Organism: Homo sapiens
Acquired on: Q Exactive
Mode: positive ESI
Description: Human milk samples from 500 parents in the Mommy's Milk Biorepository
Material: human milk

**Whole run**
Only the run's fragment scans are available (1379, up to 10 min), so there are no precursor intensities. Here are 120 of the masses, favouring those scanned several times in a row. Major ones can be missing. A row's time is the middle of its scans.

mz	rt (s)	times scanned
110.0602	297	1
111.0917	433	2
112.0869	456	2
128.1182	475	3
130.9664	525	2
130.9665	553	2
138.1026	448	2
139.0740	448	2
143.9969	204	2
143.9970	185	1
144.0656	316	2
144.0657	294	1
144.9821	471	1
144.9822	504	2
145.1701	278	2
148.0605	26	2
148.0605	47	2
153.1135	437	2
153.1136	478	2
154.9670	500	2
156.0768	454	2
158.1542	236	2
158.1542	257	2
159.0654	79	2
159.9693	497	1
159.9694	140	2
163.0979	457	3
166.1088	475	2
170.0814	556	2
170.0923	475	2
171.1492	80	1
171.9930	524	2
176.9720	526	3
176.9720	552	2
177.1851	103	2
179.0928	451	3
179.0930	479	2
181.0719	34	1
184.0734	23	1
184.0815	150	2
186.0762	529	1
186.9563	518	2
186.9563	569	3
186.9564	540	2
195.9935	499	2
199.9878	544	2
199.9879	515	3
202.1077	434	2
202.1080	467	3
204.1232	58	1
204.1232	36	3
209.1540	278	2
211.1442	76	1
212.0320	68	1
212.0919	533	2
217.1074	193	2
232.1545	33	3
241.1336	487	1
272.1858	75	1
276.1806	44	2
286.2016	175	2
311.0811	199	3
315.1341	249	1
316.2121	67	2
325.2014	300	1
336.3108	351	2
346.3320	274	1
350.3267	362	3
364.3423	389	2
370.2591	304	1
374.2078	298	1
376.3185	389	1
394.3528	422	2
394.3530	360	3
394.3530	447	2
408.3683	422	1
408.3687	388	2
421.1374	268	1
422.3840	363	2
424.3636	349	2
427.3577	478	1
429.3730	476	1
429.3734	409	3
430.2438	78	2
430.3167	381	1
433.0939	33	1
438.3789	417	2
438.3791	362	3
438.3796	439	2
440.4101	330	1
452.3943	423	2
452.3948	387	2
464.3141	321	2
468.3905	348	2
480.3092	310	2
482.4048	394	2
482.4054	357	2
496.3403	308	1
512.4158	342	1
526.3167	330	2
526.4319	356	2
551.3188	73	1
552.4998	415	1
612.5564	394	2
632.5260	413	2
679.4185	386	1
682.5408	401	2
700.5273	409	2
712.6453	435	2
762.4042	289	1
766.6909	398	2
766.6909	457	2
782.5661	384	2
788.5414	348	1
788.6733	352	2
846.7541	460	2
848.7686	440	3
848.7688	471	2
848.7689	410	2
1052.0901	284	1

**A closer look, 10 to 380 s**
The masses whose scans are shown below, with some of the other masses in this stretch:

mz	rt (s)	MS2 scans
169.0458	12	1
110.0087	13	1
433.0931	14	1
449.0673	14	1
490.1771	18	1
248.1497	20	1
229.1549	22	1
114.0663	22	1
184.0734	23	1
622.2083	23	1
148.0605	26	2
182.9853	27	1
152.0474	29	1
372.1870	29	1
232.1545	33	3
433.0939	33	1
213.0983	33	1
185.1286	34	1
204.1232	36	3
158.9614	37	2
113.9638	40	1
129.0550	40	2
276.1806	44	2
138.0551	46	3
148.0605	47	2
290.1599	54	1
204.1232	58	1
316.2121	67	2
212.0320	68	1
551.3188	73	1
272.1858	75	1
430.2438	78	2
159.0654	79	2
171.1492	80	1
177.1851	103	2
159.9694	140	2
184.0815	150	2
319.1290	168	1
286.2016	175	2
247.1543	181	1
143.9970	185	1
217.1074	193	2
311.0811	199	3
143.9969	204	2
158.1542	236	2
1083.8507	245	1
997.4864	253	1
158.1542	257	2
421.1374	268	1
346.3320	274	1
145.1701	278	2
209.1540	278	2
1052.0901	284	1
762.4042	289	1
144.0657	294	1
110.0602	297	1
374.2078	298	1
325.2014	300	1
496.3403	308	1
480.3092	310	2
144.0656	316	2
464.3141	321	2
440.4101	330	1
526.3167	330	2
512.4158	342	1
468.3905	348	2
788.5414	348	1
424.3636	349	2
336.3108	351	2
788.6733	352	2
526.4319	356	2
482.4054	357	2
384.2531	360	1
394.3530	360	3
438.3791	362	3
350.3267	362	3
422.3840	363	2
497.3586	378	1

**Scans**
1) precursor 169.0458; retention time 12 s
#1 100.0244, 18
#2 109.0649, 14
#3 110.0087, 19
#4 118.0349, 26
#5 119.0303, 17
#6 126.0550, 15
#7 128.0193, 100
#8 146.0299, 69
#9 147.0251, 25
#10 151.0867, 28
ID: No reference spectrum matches. Formula: undetermined.

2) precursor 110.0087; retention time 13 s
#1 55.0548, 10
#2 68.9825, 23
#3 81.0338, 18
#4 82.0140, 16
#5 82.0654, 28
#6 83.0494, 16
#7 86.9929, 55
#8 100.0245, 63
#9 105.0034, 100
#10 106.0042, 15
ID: Likely magnesium adduct ion: MgC3H4NO2+.

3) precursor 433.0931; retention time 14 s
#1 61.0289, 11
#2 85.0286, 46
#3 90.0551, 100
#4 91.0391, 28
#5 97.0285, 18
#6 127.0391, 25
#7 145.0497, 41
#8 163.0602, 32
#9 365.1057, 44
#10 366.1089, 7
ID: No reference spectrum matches. Formula: undetermined. Low-mass fragments fit 163.0602 C6H11O5+, 145.0497 C6H9O4+, 127.0391 C6H7O3+, 97.0285 C5H5O2+, 91.0391 C3H7O3+, 90.0551 C3H8NO2+, 85.0286 C4H5O2+, 61.0289 C2H5O2+. Often a marker: 163.0602 (hexose oxonium); isomers are possible.

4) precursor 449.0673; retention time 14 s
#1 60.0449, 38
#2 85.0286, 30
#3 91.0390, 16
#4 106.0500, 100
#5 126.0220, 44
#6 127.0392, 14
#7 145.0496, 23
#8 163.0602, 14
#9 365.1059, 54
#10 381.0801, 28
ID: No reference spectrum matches. Formula: undetermined. Low-mass fragments fit 163.0602 C6H11O5+, 145.0496 C6H9O4+, 127.0392 C6H7O3+, 106.0500 C3H8NO3+, 91.0390 C3H7O3+, 85.0286 C4H5O2+, 60.0449 C2H6NO+.

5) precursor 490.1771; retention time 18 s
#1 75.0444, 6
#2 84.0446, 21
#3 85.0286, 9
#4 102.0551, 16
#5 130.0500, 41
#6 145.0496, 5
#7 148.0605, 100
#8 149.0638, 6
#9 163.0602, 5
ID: Likely magnesium adduct ion: MgC17H30N4O11+.

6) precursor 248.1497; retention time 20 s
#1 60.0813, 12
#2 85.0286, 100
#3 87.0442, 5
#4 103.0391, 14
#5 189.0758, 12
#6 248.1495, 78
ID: C11H21NO5, seen as [M+H]+: CAR 4:0;O.
Annotated peaks:
- 248.1495 = C11H22NO5+ precursor
- 189.0758 = C8H13O5+ (loss of C3H9N)
- 103.0391 = C4H7O3+
- 85.0286 = C4H5O2+
- 60.0813 = C3H10N+

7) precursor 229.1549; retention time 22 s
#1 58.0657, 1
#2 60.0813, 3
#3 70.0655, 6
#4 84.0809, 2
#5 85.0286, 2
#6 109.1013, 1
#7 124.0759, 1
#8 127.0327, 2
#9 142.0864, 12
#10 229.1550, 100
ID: Composition C11H21N2O3+; not identified further.
Annotated peaks:
- 229.1550 = C11H21N2O3+ precursor
- 142.0864 = C7H12NO2+ (loss of C4H9NO)
- 124.0759 = C7H10NO+
- 109.1013 = C8H13+
- 85.0286 = C4H5O2+
- 84.0809 = C5H10N+
- 70.0655 = C4H8N+
- 60.0813 = C3H10N+
- 58.0657 = C3H8N+
Possible structures for C11H20N2O3 [M]+ (probability):
- 27% Tmap, CC(C(=O)N1CCCC1C(=O)[O-])[N+](C)(C)C
- 73% not listed

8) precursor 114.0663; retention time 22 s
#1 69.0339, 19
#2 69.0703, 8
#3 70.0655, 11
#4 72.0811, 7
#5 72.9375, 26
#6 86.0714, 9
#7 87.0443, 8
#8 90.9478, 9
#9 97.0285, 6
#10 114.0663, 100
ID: Ion formula probably C4H8N3O+.

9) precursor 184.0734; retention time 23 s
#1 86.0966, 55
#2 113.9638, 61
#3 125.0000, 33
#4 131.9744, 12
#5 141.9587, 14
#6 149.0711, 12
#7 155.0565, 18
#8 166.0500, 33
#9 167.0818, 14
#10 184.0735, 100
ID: Composition C5H15NO4P+; not identified further.

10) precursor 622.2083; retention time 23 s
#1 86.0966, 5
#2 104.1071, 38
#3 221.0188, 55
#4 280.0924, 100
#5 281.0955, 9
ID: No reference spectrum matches. Formula: undetermined. Low-mass fragments fit 104.1071 C5H14NO+, 86.0966 C5H12N+. Often a marker: 104.1071 (choline); isomers are possible.

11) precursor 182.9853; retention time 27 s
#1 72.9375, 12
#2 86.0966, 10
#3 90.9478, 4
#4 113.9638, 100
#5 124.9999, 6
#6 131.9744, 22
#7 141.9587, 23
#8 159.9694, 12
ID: Reads as inorganic or metal-containing ion.

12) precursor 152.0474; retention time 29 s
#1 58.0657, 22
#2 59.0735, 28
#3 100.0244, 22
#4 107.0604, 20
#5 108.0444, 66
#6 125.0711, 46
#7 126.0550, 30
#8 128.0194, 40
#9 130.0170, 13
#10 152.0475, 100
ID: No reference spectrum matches. Formula: undetermined. Low-mass fragments fit 108.0444 C6H6NO+, 58.0657 C3H8N+.

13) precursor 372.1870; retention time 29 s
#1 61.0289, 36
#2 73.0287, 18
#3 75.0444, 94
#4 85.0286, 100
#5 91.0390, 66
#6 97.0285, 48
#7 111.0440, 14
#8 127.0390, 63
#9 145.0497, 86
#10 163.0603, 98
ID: C14H30NO10+; most likely C14H26O10 as [M+NH4]+. No structure assigned.
Annotated peaks:
- 163.0603 = C6H11O5+
- 145.0497 = C6H9O4+
- 127.0390 = C6H7O3+
- 111.0440 = C6H7O2+
- 97.0285 = C5H5O2+
- 91.0390 = C3H7O3+
- 85.0286 = C4H5O2+
- 75.0444 = C3H7O2+
- 73.0287 = C3H5O2+
- 61.0289 = C2H5O2+

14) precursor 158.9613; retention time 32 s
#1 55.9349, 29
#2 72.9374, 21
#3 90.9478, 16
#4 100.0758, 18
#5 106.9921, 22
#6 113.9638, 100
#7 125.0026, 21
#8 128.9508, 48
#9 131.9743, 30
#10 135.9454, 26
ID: Reads as salt cluster ion.

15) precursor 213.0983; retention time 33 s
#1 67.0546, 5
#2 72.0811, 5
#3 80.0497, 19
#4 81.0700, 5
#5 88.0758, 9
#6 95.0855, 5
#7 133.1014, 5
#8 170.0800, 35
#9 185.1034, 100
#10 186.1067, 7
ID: [M+H]+ of C8H12N4O3; best candidate, uncertain: CN(C=O)c1c(N)n(C)c(=O)n(C)c1=O. This scan alone may not settle the call.
Annotated peaks:
- 185.1034 = C7H13N4O2+ (loss of CO)
- 170.0800 = C6H10N4O2+•
- 88.0758 = C4H10NO+
- 81.0700 = C6H9+
- 80.0497 = C5H6N+
- 72.0811 = C4H10N+
- 67.0546 = C5H7+
Possible structures for C8H12N4O3 [M+H]+ (probability):
- 67% CN(C=O)c1c(N)n(C)c(=O)n(C)c1=O
- 33% not listed

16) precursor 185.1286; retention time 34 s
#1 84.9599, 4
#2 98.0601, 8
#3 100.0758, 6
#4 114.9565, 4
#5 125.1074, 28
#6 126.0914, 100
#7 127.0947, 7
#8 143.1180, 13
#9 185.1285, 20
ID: C9H17N2O2+; most likely C9H16N2O2 as [M+H]+. No structure assigned.
Annotated peaks:
- 185.1285 = C9H17N2O2+ precursor
- 143.1180 = C7H15N2O+ (loss of C2H2O)
- 126.0914 = C7H12NO+ (loss of C2H5NO)
- 125.1074 = C7H13N2+ (loss of C2H4O2)
- 100.0758 = C5H10NO+ (loss of C4H7NO)
- 98.0601 = C5H8NO+ (loss of C4H9NO)
Possible structures for C9H16N2O2 [M+H]+ (probability):
- 44% N-[3-(2-oxopyrrolidin-1-yl)propyl]acetamide, CC(=O)NCCCN1CCCC1=O
- 56% not listed

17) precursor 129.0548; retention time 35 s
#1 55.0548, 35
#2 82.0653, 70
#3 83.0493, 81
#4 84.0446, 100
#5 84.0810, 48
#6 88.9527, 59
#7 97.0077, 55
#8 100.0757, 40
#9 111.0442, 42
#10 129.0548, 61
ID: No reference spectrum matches. Formula: undetermined. Losses from the precursor: H2O to 111.0442, CH2O2 to 83.0493, C2H2O3 to 55.0548. Low-mass fragments fit 111.0442 C6H7O2+, 84.0446 C4H6NO+, 83.0493 C5H7O+. Often a marker: 84.0446 (glutamate or glutamine fragment); isomers are possible.

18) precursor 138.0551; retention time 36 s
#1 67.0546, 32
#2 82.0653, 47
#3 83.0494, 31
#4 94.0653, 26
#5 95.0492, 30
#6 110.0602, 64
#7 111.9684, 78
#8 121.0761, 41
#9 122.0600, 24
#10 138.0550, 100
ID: Composition C7H8NO2+; not identified further.

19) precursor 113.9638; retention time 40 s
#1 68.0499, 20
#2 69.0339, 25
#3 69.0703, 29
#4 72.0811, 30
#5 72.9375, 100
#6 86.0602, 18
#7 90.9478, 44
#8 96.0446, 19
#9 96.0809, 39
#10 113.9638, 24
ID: Likely iron adduct ion: FeC2H4NO+.

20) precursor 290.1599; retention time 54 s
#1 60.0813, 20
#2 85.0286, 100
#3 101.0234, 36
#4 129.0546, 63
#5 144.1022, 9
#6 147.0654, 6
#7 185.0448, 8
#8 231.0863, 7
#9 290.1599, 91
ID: Level 3: CAR 6:1;O2 | C13H23NO6 | [M+H]+.
Annotated peaks:
- 290.1599 = C13H24NO6+ precursor
- 231.0863 = C10H15O6+ (loss of C3H9N)
- 147.0654 = C6H11O4+
- 144.1022 = C7H14NO2+
- 129.0546 = C6H9O3+
- 101.0234 = C4H5O3+
- 85.0286 = C4H5O2+
- 60.0813 = C3H10N+

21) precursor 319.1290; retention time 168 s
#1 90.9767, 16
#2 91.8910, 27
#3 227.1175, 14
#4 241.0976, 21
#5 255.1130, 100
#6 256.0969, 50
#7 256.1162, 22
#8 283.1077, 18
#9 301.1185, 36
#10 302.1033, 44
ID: C16H19N2O5+; most likely C16H18N2O5 as [M+H]+. No structure assigned.
Annotated peaks:
- 302.1033 = C16H16NO5+ (loss of NH3)
- 301.1185 = C16H17N2O4+ (loss of H2O)
- 283.1077 = C16H15N2O3+ (loss of 2 H2O)
- 256.0969 = C15H14NO3+ (loss of CH5NO2)
- 255.1130 = C15H15N2O2+ (loss of CH2O2 + H2O)
- 241.0976 = C14H13N2O2+ (loss of C2H6O3)
- 227.1175 = C14H15N2O+ (loss of C2H4O4)
Possible structures for C16H18N2O5 [M+H]+ (probability):
- 16% C=CC1=C(C)C(=O)NC1=CC1(O)NC(=O)C(CCC(=O)O)=C1C
- 15% C=CC1=C(C)C(=O)NC1(O)C=C1NC(=O)C(CCC(=O)O)=C1C
- 12% C=CC1=C(C)C(O)(C=C2NC(=O)C(CCC(=O)O)=C2C)NC1=O
- 12% C=CC1=C(C)C(=CC2(O)NC(=O)C(CCC(=O)O)=C2C)NC1=O
- 45% not listed

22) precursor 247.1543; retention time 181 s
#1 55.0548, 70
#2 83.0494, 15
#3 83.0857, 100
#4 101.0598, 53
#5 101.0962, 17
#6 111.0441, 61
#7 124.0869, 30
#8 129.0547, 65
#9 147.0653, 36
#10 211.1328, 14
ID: C12H23O5+; most likely C12H22O5 as [M+H]+. No structure assigned.
Annotated peaks:
- 211.1328 = C12H19O3+ (loss of 2 H2O)
- 147.0653 = C6H11O4+
- 129.0547 = C6H9O3+
- 111.0441 = C6H7O2+
- 101.0962 = C6H13O+
- 101.0598 = C5H9O2+
- 83.0857 = C6H11+
- 83.0494 = C5H7O+
- 55.0548 = C4H7+
Possible structures for C12H22O5 [M+H]+ (probability):
- 6% 6-(3-hydroxyhexoxy)-6-oxohexanoic acid, CCCC(O)CCOC(=O)CCCCC(=O)O
- 6% 6-(4-hydroxyhexoxy)-6-oxohexanoic acid, CCC(O)CCCOC(=O)CCCCC(=O)O
- 5% 6-(6-hydroxyhexoxy)-6-oxohexanoic acid, O=C(O)CCCCC(=O)OCCCCCCO (in silico)
- 5% 6-(5-hydroxyhexoxy)-6-oxohexanoic acid, CC(O)CCCCOC(=O)CCCCC(=O)O
- 78% not listed

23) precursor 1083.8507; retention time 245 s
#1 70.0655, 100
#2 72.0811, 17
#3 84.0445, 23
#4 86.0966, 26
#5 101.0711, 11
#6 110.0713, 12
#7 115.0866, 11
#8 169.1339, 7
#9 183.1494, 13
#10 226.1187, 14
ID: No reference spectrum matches. Formula: undetermined. Low-mass fragments fit 169.1339 C9H17N2O+, 115.0866 C5H11N2O+, 110.0713 C5H8N3+, 101.0711 C4H9N2O+, 86.0966 C5H12N+, 84.0445 C4H6NO+, 72.0811 C4H10N+, 70.0655 C4H8N+. Often a marker: 86.0966 (leucine or isoleucine immonium), 84.0445 (glutamate or glutamine fragment), 70.0655 (proline immonium); isomers are possible.

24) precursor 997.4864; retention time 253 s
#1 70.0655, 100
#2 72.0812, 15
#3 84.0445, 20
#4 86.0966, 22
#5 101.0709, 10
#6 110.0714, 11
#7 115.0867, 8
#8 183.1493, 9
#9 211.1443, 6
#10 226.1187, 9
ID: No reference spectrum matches. Formula: undetermined. Low-mass fragments fit 115.0867 C5H11N2O+, 110.0714 C5H8N3+, 101.0709 C4H9N2O+, 86.0966 C5H12N+, 84.0445 C4H6NO+, 72.0812 C4H10N+, 70.0655 C4H8N+. Often a marker: 86.0966 (leucine or isoleucine immonium), 84.0445 (glutamate or glutamine fragment), 70.0655 (proline immonium); isomers are possible.

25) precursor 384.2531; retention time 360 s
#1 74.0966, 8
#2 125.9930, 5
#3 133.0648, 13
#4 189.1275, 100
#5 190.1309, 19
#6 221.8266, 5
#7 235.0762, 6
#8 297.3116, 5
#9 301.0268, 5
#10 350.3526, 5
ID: Ion formula probably C24H34NO3+. This scan alone may not settle the call.
Annotated peaks:
- 189.1275 = C13H17O+
- 133.0648 = C9H9O+

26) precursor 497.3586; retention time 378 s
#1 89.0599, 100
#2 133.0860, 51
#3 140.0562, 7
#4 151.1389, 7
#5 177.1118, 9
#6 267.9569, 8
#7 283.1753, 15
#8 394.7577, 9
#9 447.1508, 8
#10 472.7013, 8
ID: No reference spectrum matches. Ranked ion formulas (unconfirmed): C27H49N2O6+, score 0.37. Low-mass fragments fit 133.0860 C6H13O3+, 89.0599 C4H9O2+. Often a marker: 133.0860 (polyethylene glycol unit), 89.0599 (polyethylene glycol unit); isomers are possible.

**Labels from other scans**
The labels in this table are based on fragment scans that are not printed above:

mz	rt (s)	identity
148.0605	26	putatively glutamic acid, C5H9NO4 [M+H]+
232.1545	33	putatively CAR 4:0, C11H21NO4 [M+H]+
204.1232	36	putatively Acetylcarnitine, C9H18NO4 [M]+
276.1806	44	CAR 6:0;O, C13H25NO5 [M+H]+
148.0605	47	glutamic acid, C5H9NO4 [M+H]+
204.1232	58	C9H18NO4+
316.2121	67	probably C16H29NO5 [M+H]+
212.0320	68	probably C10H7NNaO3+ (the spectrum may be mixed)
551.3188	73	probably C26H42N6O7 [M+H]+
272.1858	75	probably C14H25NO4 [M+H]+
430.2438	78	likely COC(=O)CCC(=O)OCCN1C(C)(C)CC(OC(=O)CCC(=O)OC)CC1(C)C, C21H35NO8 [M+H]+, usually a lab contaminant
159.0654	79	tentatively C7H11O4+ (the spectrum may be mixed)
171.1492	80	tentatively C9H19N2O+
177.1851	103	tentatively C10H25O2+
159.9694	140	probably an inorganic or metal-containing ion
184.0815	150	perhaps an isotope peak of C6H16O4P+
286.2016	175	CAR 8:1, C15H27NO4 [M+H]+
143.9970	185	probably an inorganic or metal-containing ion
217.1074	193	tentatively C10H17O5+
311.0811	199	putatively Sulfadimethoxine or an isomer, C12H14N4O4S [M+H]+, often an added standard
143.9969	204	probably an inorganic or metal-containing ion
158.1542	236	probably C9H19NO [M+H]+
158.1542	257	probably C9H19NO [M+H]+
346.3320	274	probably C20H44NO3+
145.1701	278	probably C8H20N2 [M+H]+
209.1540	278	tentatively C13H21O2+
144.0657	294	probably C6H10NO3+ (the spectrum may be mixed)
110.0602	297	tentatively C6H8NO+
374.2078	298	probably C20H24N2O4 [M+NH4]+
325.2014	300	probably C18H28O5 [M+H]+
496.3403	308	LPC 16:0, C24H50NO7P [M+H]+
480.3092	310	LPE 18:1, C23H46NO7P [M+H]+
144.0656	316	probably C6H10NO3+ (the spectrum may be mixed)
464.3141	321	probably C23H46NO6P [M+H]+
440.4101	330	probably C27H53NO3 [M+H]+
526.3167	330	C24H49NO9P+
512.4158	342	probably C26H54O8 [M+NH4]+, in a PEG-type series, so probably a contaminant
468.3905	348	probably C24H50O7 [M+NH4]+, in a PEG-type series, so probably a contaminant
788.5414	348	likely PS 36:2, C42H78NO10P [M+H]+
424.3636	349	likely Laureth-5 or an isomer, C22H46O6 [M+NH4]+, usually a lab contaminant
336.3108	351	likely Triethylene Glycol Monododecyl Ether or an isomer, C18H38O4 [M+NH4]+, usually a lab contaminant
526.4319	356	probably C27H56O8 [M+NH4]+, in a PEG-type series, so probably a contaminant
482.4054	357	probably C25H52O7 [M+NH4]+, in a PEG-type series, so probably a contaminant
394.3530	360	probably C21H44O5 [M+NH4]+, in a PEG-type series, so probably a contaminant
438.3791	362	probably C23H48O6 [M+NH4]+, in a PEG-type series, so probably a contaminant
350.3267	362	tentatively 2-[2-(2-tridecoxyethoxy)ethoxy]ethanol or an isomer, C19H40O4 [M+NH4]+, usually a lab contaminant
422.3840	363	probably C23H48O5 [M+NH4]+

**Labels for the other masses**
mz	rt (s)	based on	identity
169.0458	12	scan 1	unassigned
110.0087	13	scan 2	probably a magnesium adduct ion
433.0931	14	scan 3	unassigned
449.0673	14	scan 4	unassigned
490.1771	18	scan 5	probably a magnesium adduct ion
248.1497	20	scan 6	putatively CAR 4:0;O, C11H21NO5 [M+H]+
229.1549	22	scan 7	C11H21N2O3+
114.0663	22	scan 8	tentatively C4H8N3O+
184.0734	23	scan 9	probably C5H15NO4P+
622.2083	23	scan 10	unassigned
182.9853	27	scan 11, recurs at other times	probably an inorganic or metal-containing ion (perhaps background, or a peak's tail)
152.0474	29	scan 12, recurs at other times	unassigned (perhaps background, or a peak's tail)
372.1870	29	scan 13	probably C14H26O10 [M+NH4]+
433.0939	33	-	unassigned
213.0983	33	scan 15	tentatively CN(C=O)c1c(N)n(C)c(=O)n(C)c1=O, C8H12N4O3 [M+H]+
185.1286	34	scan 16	probably C9H16N2O2 [M+H]+
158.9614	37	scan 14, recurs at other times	probably a salt cluster ion (perhaps background, or a peak's tail)
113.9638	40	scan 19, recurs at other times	probably an iron adduct ion (perhaps background, or a peak's tail)
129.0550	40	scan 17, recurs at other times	unassigned (perhaps background, or a peak's tail)
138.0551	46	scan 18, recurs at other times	probably C7H8NO2+ (perhaps background, or a peak's tail)
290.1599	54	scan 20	CAR 6:1;O2, C13H23NO6 [M+H]+
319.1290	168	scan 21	probably C16H18N2O5 [M+H]+
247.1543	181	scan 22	probably C12H22O5 [M+H]+
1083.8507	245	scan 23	unassigned
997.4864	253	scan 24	unassigned
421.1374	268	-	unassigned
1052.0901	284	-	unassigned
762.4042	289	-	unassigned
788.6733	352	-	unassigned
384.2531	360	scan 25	tentatively C24H34NO3+
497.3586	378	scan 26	unassigned